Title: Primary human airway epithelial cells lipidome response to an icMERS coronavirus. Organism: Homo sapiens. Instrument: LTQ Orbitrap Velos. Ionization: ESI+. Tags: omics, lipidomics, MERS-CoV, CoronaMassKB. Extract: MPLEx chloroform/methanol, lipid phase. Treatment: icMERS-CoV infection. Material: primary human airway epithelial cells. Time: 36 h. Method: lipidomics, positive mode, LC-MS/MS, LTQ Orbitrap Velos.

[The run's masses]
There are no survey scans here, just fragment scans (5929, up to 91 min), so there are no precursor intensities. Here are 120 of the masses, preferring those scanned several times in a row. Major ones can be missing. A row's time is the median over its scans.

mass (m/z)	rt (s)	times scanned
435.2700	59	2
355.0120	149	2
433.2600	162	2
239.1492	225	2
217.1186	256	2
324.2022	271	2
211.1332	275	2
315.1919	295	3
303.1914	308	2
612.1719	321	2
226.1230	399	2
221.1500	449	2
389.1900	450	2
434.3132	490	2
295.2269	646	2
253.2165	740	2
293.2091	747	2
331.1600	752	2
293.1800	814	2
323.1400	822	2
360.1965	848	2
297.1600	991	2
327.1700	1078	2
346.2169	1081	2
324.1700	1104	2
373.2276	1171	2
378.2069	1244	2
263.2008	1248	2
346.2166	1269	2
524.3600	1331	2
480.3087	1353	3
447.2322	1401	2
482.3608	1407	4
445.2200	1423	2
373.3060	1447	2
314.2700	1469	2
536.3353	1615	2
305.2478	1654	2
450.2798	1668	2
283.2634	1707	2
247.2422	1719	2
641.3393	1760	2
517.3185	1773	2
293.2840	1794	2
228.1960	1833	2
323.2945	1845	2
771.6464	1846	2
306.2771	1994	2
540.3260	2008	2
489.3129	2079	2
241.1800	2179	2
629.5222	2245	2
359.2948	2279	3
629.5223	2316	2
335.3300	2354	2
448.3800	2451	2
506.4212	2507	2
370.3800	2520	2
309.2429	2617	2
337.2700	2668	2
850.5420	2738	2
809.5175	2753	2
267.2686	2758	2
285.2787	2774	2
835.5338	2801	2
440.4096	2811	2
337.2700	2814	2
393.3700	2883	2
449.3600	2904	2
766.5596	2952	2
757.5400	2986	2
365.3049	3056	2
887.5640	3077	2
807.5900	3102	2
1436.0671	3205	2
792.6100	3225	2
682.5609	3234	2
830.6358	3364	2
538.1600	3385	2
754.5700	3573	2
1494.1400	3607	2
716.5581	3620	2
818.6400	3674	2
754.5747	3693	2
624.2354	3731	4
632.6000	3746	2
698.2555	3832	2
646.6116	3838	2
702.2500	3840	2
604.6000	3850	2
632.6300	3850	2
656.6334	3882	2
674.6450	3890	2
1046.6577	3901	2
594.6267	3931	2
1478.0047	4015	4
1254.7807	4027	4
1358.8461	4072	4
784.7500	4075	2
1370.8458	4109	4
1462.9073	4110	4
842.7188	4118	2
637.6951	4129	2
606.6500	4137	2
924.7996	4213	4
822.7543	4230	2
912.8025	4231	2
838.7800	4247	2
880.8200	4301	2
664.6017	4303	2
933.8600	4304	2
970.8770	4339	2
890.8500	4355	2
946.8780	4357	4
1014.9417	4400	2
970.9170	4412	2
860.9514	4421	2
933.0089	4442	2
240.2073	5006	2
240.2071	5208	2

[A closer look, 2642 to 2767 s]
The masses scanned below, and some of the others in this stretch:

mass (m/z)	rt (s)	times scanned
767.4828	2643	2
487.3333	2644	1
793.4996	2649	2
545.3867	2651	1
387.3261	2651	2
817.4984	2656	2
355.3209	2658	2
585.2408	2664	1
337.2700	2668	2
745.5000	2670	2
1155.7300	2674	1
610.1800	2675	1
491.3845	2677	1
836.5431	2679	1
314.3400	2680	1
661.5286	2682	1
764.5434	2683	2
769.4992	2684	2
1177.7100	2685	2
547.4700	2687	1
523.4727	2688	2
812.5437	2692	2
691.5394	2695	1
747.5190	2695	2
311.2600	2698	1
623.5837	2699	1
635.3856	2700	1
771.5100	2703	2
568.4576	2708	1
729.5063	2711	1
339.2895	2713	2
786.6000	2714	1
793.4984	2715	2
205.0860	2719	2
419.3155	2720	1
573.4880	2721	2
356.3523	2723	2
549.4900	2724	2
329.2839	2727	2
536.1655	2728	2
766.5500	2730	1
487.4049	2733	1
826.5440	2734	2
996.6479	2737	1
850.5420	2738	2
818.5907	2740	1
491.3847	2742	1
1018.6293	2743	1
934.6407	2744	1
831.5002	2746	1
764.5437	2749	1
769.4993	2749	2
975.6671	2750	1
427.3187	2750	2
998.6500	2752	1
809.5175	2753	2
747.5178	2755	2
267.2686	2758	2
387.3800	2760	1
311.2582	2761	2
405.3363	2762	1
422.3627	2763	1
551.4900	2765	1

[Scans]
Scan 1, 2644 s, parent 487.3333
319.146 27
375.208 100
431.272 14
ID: Likely formula C30H47O3P ([M+H]+, ion C30H48O3P+). Estimated probability 0.98.
Peak formulas, by exact mass: 431.272: C26H40O3P+ (C4H8 lost) | 375.208: C22H32O3P+ (C8H16 lost) | 319.146: C18H24O3P+ (C12H24 lost)
Ranked candidates for C30H47O3P [M+H]+: CCP(=O)(Oc1ccc(C(C)(C)C)cc1C(C)(C)C)Oc1ccc(C(C)(C)C)cc1C(C)(C)C (in silico) 8% | bis(2,4-ditert-butyl-6-methylphenyl) hydrogen phosphite, Cc1cc(C(C)(C)C)cc(C(C)(C)C)c1OP(O)Oc1c(C)cc(C(C)(C)C)cc1C(C)(C)C 6% | bis(2,4-ditert-butylphenyl) ethyl phosphite, CCOP(Oc1ccc(C(C)(C)C)cc1C(C)(C)C)Oc1ccc(C(C)(C)C)cc1C(C)(C)C 4% | bis(2,6-ditert-butyl-4-methylphenyl) hydrogen phosphite, Cc1cc(C(C)(C)C)c(OP(O)Oc2c(C(C)(C)C)cc(C)cc2C(C)(C)C)c(C(C)(C)C)c1 4% | something else 78%

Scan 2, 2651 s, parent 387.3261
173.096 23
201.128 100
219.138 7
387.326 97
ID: Ion formula probably C26H43O2+. Estimated probability 0.64.
Peak formulas, by exact mass: 387.326: precursor | 219.138: C14H19O2+ (C12H24 lost) | 201.128: C14H17O+ (C12H26O lost) | 173.096: C12H13O+

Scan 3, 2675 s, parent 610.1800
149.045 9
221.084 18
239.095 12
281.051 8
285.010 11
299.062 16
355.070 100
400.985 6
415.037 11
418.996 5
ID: Reads as siloxane background ion. A better scan would help confirm this. Estimated probability 0.70.

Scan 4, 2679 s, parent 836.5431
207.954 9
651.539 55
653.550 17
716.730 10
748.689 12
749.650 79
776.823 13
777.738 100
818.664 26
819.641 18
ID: Level 3: PS 40:6 | C46H78NO10P | [M+H]+. Only the total of carbons and double bonds is known.
Peak formulas, by exact mass: 653.550: C43H73O4+ (C3H6NO6P lost)

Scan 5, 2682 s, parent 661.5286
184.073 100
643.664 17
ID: Level 3: SM 31:1;O2 | C36H73N2O6P | [M+H]+.
Peak formulas, by exact mass: 184.073: C5H15NO4P+

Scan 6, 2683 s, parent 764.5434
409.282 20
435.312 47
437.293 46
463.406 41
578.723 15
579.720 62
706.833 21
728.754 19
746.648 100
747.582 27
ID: Ion formula probably C40H79NO10P+. Much of the strong signal is not assigned to this ion.

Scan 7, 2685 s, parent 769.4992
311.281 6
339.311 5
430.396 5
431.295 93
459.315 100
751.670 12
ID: Ion formula probably C40H75NaO10P+. This ion alone may not settle the call.

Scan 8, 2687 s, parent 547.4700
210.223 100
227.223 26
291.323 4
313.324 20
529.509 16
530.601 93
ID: Ion formula probably C35H63O4+. A better scan would help confirm this. Much of the strong signal is not assigned to this ion.

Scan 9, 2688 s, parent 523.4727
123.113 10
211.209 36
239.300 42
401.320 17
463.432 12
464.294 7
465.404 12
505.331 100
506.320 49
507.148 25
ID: Ion formula C33H63O4+; adduct and structure open. A better scan would help confirm this.

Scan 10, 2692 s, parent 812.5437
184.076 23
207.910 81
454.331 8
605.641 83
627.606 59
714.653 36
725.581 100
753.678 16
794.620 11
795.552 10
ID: Ion formula probably C44H79NO10P+. Much of the strong signal is not assigned to this ion.

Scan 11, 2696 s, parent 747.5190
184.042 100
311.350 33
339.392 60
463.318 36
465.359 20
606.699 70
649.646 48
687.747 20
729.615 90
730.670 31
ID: Ion formula probably C40H76O10P+. A better scan would help confirm this.

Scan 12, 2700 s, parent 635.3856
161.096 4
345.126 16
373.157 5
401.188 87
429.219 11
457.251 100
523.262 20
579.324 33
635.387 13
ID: Neutral losses: C4H8 to 579.324. Ranked ion formulas (unconfirmed): C39H56O5P+ 0.29.

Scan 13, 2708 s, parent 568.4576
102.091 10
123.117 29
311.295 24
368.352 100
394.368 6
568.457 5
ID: Likely formula C33H61NO6 ([M+H]+, ion C33H62NO6+). Estimated probability 0.97. Likely class: Fatty Acyls.
Peak formulas, by exact mass: 568.457: precursor | 394.368: C25H48NO2+ (C8H14O4 lost) | 368.352: C23H46NO2+ | 311.295: C20H39O2+ | 123.117: C9H15+ | 102.091: C5H12NO+
Ranked candidates for C33H61NO6 [M+H]+: CCCCCCCCCCCCCCCCCC(=O)OCCN1C(C)(C)CC(OC(=O)CCC(=O)O)CC1(C)C (in silico) 22% | something else 78%

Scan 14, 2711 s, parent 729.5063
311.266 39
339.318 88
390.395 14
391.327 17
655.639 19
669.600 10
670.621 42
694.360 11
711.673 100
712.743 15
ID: Ion formula C40H74O9P+; adduct and structure open. A better scan would help confirm this. Much of the strong signal is not assigned to this ion.

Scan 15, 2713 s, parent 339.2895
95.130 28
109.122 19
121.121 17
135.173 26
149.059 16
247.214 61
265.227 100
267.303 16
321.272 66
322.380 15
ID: Ion formula C21H39O3+; adduct and structure open. A better scan would help confirm this.

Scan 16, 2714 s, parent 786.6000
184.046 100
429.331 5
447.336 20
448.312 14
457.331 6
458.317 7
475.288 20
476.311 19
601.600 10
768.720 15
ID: Ion formula probably C44H85NO8P+.

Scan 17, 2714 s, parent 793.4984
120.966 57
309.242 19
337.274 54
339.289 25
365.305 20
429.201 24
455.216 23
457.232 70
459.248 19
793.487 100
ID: Ion formula probably C42H75NaO10P+.
Peak formulas, by exact mass: 459.248: C21H41NaO7P+ | 457.232: C21H39NaO7P+ | 455.216: C21H37NaO7P+ | 429.201: C19H35NaO7P+ | 309.242: C19H33O3+

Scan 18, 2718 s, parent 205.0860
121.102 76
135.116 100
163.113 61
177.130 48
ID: Ion formula probably C12H13O3+. A better scan would help confirm this.

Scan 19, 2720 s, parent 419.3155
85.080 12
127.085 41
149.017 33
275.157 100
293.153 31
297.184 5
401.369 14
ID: Ion formula probably C26H43O4+. A better scan would help confirm this. Much of the strong signal is not assigned to this ion.

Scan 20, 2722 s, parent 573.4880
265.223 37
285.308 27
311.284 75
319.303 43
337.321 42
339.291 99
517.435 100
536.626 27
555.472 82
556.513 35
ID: Ion formula probably C37H65O4+.

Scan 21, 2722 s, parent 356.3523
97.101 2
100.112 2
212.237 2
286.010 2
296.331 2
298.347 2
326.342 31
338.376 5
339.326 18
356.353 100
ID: Likely formula C22H45NO2 ([M+H]+, ion C22H46NO2+). Estimated probability 0.94.
Peak formulas, by exact mass: 356.353: precursor | 339.326: C22H43O2+ (NH3 lost) | 326.342: C21H44NO+ (CH2O lost) | 298.347: C20H44N+ (C2H2O2 lost) | 296.331: C20H42N+ (C2H4O2 lost) | 212.237: C14H30N+ (C8H16O2 lost) | 100.112: C6H14N+ | 97.101: C7H13+

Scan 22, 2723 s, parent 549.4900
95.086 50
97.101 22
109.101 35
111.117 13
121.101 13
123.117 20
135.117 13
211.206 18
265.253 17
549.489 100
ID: Likely formula C35H66O5 ([M+H-H2O]+, ion C35H65O4+). Estimated probability 0.89. Likely class: Glycerolipids.
Peak formulas, by exact mass: 549.489: precursor | 265.253: C18H33O+ | 211.206: C14H27O+ | 135.117: C10H15+ | 123.117: C9H15+ | 121.101: C9H13+ | 111.117: C8H15+ | 109.101: C8H13+ | 97.101: C7H13+ | 95.086: C7H11+

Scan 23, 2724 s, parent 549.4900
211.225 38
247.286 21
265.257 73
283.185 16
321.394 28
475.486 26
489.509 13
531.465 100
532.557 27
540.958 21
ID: Ion formula C35H65O4+; adduct and structure open. A better scan would help confirm this.

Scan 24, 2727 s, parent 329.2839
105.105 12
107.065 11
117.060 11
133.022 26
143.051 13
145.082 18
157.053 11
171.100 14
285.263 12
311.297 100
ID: Ion formula C23H37O+; adduct and structure open. A better scan would help confirm this. Much of the strong signal is not assigned to this ion.

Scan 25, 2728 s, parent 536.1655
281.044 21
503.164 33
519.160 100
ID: Reads as siloxane background ion. A better scan would help confirm this. Estimated probability 0.93.

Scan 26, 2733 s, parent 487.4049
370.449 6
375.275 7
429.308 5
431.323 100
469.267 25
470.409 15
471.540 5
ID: Ion formula probably C34H51N2+. A better scan would help confirm this.

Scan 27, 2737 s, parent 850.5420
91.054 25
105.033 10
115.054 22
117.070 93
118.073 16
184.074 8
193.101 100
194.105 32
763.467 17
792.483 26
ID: Fragments with one fitting formula: 117.070 C9H9+, 115.054 C9H7+, 91.054 C7H7+.

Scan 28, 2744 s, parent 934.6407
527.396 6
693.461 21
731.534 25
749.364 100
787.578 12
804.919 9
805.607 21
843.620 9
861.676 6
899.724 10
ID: Ion formula probably C56H88NO10+. A better scan would help confirm this. Much of the strong signal is not assigned to this ion.

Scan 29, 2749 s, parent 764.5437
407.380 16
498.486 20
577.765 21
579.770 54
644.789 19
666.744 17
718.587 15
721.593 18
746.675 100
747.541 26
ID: Ion formula probably C40H79NO10P+. A better scan would help confirm this. Much of the strong signal is not assigned to this ion.

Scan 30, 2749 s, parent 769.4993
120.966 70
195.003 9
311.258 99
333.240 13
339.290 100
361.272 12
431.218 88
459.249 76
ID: Ion formula probably C40H75NaO10P+. Estimated probability 0.69. Likely class: Glycerophospholipids.
Peak formulas, by exact mass: 339.290: C21H39O3+ | 333.240: C19H34NaO3+ | 311.258: C19H35O3+ | 195.003: C3H9NaO6P+

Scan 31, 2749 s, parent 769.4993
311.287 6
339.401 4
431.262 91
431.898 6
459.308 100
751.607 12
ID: Ion formula probably C40H75NaO10P+. This ion alone may not settle the call.

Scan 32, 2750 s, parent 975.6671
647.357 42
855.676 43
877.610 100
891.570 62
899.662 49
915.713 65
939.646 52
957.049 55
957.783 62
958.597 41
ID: Ion formula probably C58H91N2O10+. This ion alone may not settle the call.

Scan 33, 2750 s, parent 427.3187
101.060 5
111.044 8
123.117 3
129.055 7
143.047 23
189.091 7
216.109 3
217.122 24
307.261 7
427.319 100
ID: Ion formula probably C26H44NaO3+. Estimated probability 0.57.
Peak formulas, by exact mass: 427.319: precursor | 307.261: C18H36NaO2+ (C8H8O lost) | 217.122: C14H17O2+ | 189.091: C12H13O2+ | 143.047: C8H8NaO+ | 129.055: C6H9O3+ | 123.117: C9H15+ | 111.044: C6H7O2+ | 101.060: C5H9O2+
Ranked candidates for C26H44O3 [M+Na]+: 1-(4-hydroxyphenyl)ethyl octadecanoate, CCCCCCCCCCCCCCCCCC(=O)OC(C)c1ccc(O)cc1 24% | something else 76%

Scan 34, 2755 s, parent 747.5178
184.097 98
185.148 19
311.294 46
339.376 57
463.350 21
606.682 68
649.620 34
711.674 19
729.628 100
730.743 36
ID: Ion formula probably C40H76O10P+. This ion alone may not settle the call. Much of the strong signal is not assigned to this ion.

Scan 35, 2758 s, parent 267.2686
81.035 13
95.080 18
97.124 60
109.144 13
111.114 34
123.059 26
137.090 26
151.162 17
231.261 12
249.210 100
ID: Ion formula C18H35O+; adduct and structure open. A better scan would help confirm this. Much of the strong signal is not assigned to this ion.

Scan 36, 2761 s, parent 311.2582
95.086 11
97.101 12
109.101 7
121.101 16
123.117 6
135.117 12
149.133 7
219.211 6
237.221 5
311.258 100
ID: Ion formula C19H35O3+; adduct and structure open. Estimated probability 1.00.
Peak formulas, by exact mass: 311.258: precursor | 237.221: C16H29O+ (C3H6O2 lost) | 219.211: C16H27+ (C3H8O3 lost) | 149.133: C11H17+ (C8H18O3 lost) | 135.117: C10H15+ (C9H20O3 lost) | 123.117: C9H15+ (C10H20O3 lost) | 121.101: C9H13+ (C10H22O3 lost) | 109.101: C8H13+ | 97.101: C7H13+ | 95.086: C7H11+

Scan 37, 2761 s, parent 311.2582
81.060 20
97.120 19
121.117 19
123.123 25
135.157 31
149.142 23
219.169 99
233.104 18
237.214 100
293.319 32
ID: Ion formula probably C19H35O3+. Much of the strong signal is not assigned to this ion.

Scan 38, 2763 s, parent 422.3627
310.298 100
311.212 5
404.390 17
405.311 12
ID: Ion formula probably C26H48NO3+. A better scan would help confirm this. Much of the strong signal is not assigned to this ion.

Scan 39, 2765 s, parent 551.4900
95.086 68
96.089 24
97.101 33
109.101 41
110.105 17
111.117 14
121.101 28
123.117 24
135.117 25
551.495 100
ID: Fragments with one fitting formula: 135.117 C10H15+, 123.117 C9H15+, 121.101 C9H13+, 111.117 C8H15+, 109.101 C8H13+, 97.101 C7H13+, 95.086 C7H11+.

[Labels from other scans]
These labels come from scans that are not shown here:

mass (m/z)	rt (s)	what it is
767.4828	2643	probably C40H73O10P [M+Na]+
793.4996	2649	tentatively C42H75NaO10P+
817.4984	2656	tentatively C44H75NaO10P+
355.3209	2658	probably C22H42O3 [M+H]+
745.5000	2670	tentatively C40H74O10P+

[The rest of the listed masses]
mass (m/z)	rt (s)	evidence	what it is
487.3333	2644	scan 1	probably C30H47O3P [M+H]+
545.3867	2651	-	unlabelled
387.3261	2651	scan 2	tentatively C26H43O2+
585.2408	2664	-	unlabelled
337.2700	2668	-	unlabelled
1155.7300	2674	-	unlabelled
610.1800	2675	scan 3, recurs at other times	probably a siloxane background ion (perhaps background, or a peak's tail)
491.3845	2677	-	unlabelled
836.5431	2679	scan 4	PS 40:6, C46H78NO10P [M+H]+
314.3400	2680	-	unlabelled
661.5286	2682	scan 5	SM 31:1;O2, C36H73N2O6P [M+H]+
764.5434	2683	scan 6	tentatively C40H79NO10P+ (the spectrum may be mixed)
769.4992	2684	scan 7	tentatively C40H75NaO10P+
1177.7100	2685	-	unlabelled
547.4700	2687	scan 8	tentatively C35H63O4+ (the spectrum may be mixed)
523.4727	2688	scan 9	probably C33H63O4+
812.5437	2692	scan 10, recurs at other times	tentatively C44H79NO10P+ (the spectrum may be mixed) (perhaps background, or a peak's tail)
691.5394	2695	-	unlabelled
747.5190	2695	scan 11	tentatively C40H76O10P+
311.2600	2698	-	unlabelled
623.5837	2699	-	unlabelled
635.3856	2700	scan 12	unlabelled
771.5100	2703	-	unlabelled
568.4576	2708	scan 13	probably C33H61NO6 [M+H]+
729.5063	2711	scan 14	probably C40H74O9P+ (the spectrum may be mixed)
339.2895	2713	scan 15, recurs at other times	probably C21H39O3+ (perhaps background, or a peak's tail)
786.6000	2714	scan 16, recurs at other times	tentatively C44H85NO8P+ (perhaps background, or a peak's tail)
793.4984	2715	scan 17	tentatively C42H75NaO10P+
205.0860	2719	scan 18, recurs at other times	tentatively C12H13O3+ (perhaps background, or a peak's tail)
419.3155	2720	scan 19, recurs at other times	tentatively C26H43O4+ (the spectrum may be mixed) (perhaps background, or a peak's tail)
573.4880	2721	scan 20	tentatively C37H65O4+
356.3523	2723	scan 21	probably C22H45NO2 [M+H]+
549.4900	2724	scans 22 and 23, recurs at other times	probably C35H66O5 [M+H-H2O]+ (perhaps background, or a peak's tail)
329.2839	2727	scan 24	probably C23H37O+ (the spectrum may be mixed)
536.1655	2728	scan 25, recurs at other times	probably a siloxane background ion (perhaps background, or a peak's tail)
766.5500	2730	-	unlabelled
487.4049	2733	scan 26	tentatively C34H51N2+
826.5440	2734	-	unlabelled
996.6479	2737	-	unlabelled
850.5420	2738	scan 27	unlabelled
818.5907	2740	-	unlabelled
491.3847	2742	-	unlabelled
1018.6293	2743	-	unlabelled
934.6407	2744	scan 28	tentatively C56H88NO10+ (the spectrum may be mixed)
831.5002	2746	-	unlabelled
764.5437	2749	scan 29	tentatively C40H79NO10P+ (the spectrum may be mixed)
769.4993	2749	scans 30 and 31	tentatively C40H75NaO10P+
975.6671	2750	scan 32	tentatively C58H91N2O10+
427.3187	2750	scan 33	tentatively C26H44NaO3+
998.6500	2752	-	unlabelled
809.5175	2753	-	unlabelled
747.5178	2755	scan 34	tentatively C40H76O10P+ (the spectrum may be mixed)
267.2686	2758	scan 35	probably C18H35O+ (the spectrum may be mixed)
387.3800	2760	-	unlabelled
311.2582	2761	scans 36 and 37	C19H35O3+
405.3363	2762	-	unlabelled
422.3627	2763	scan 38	tentatively C26H48NO3+ (the spectrum may be mixed)
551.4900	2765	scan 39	unlabelled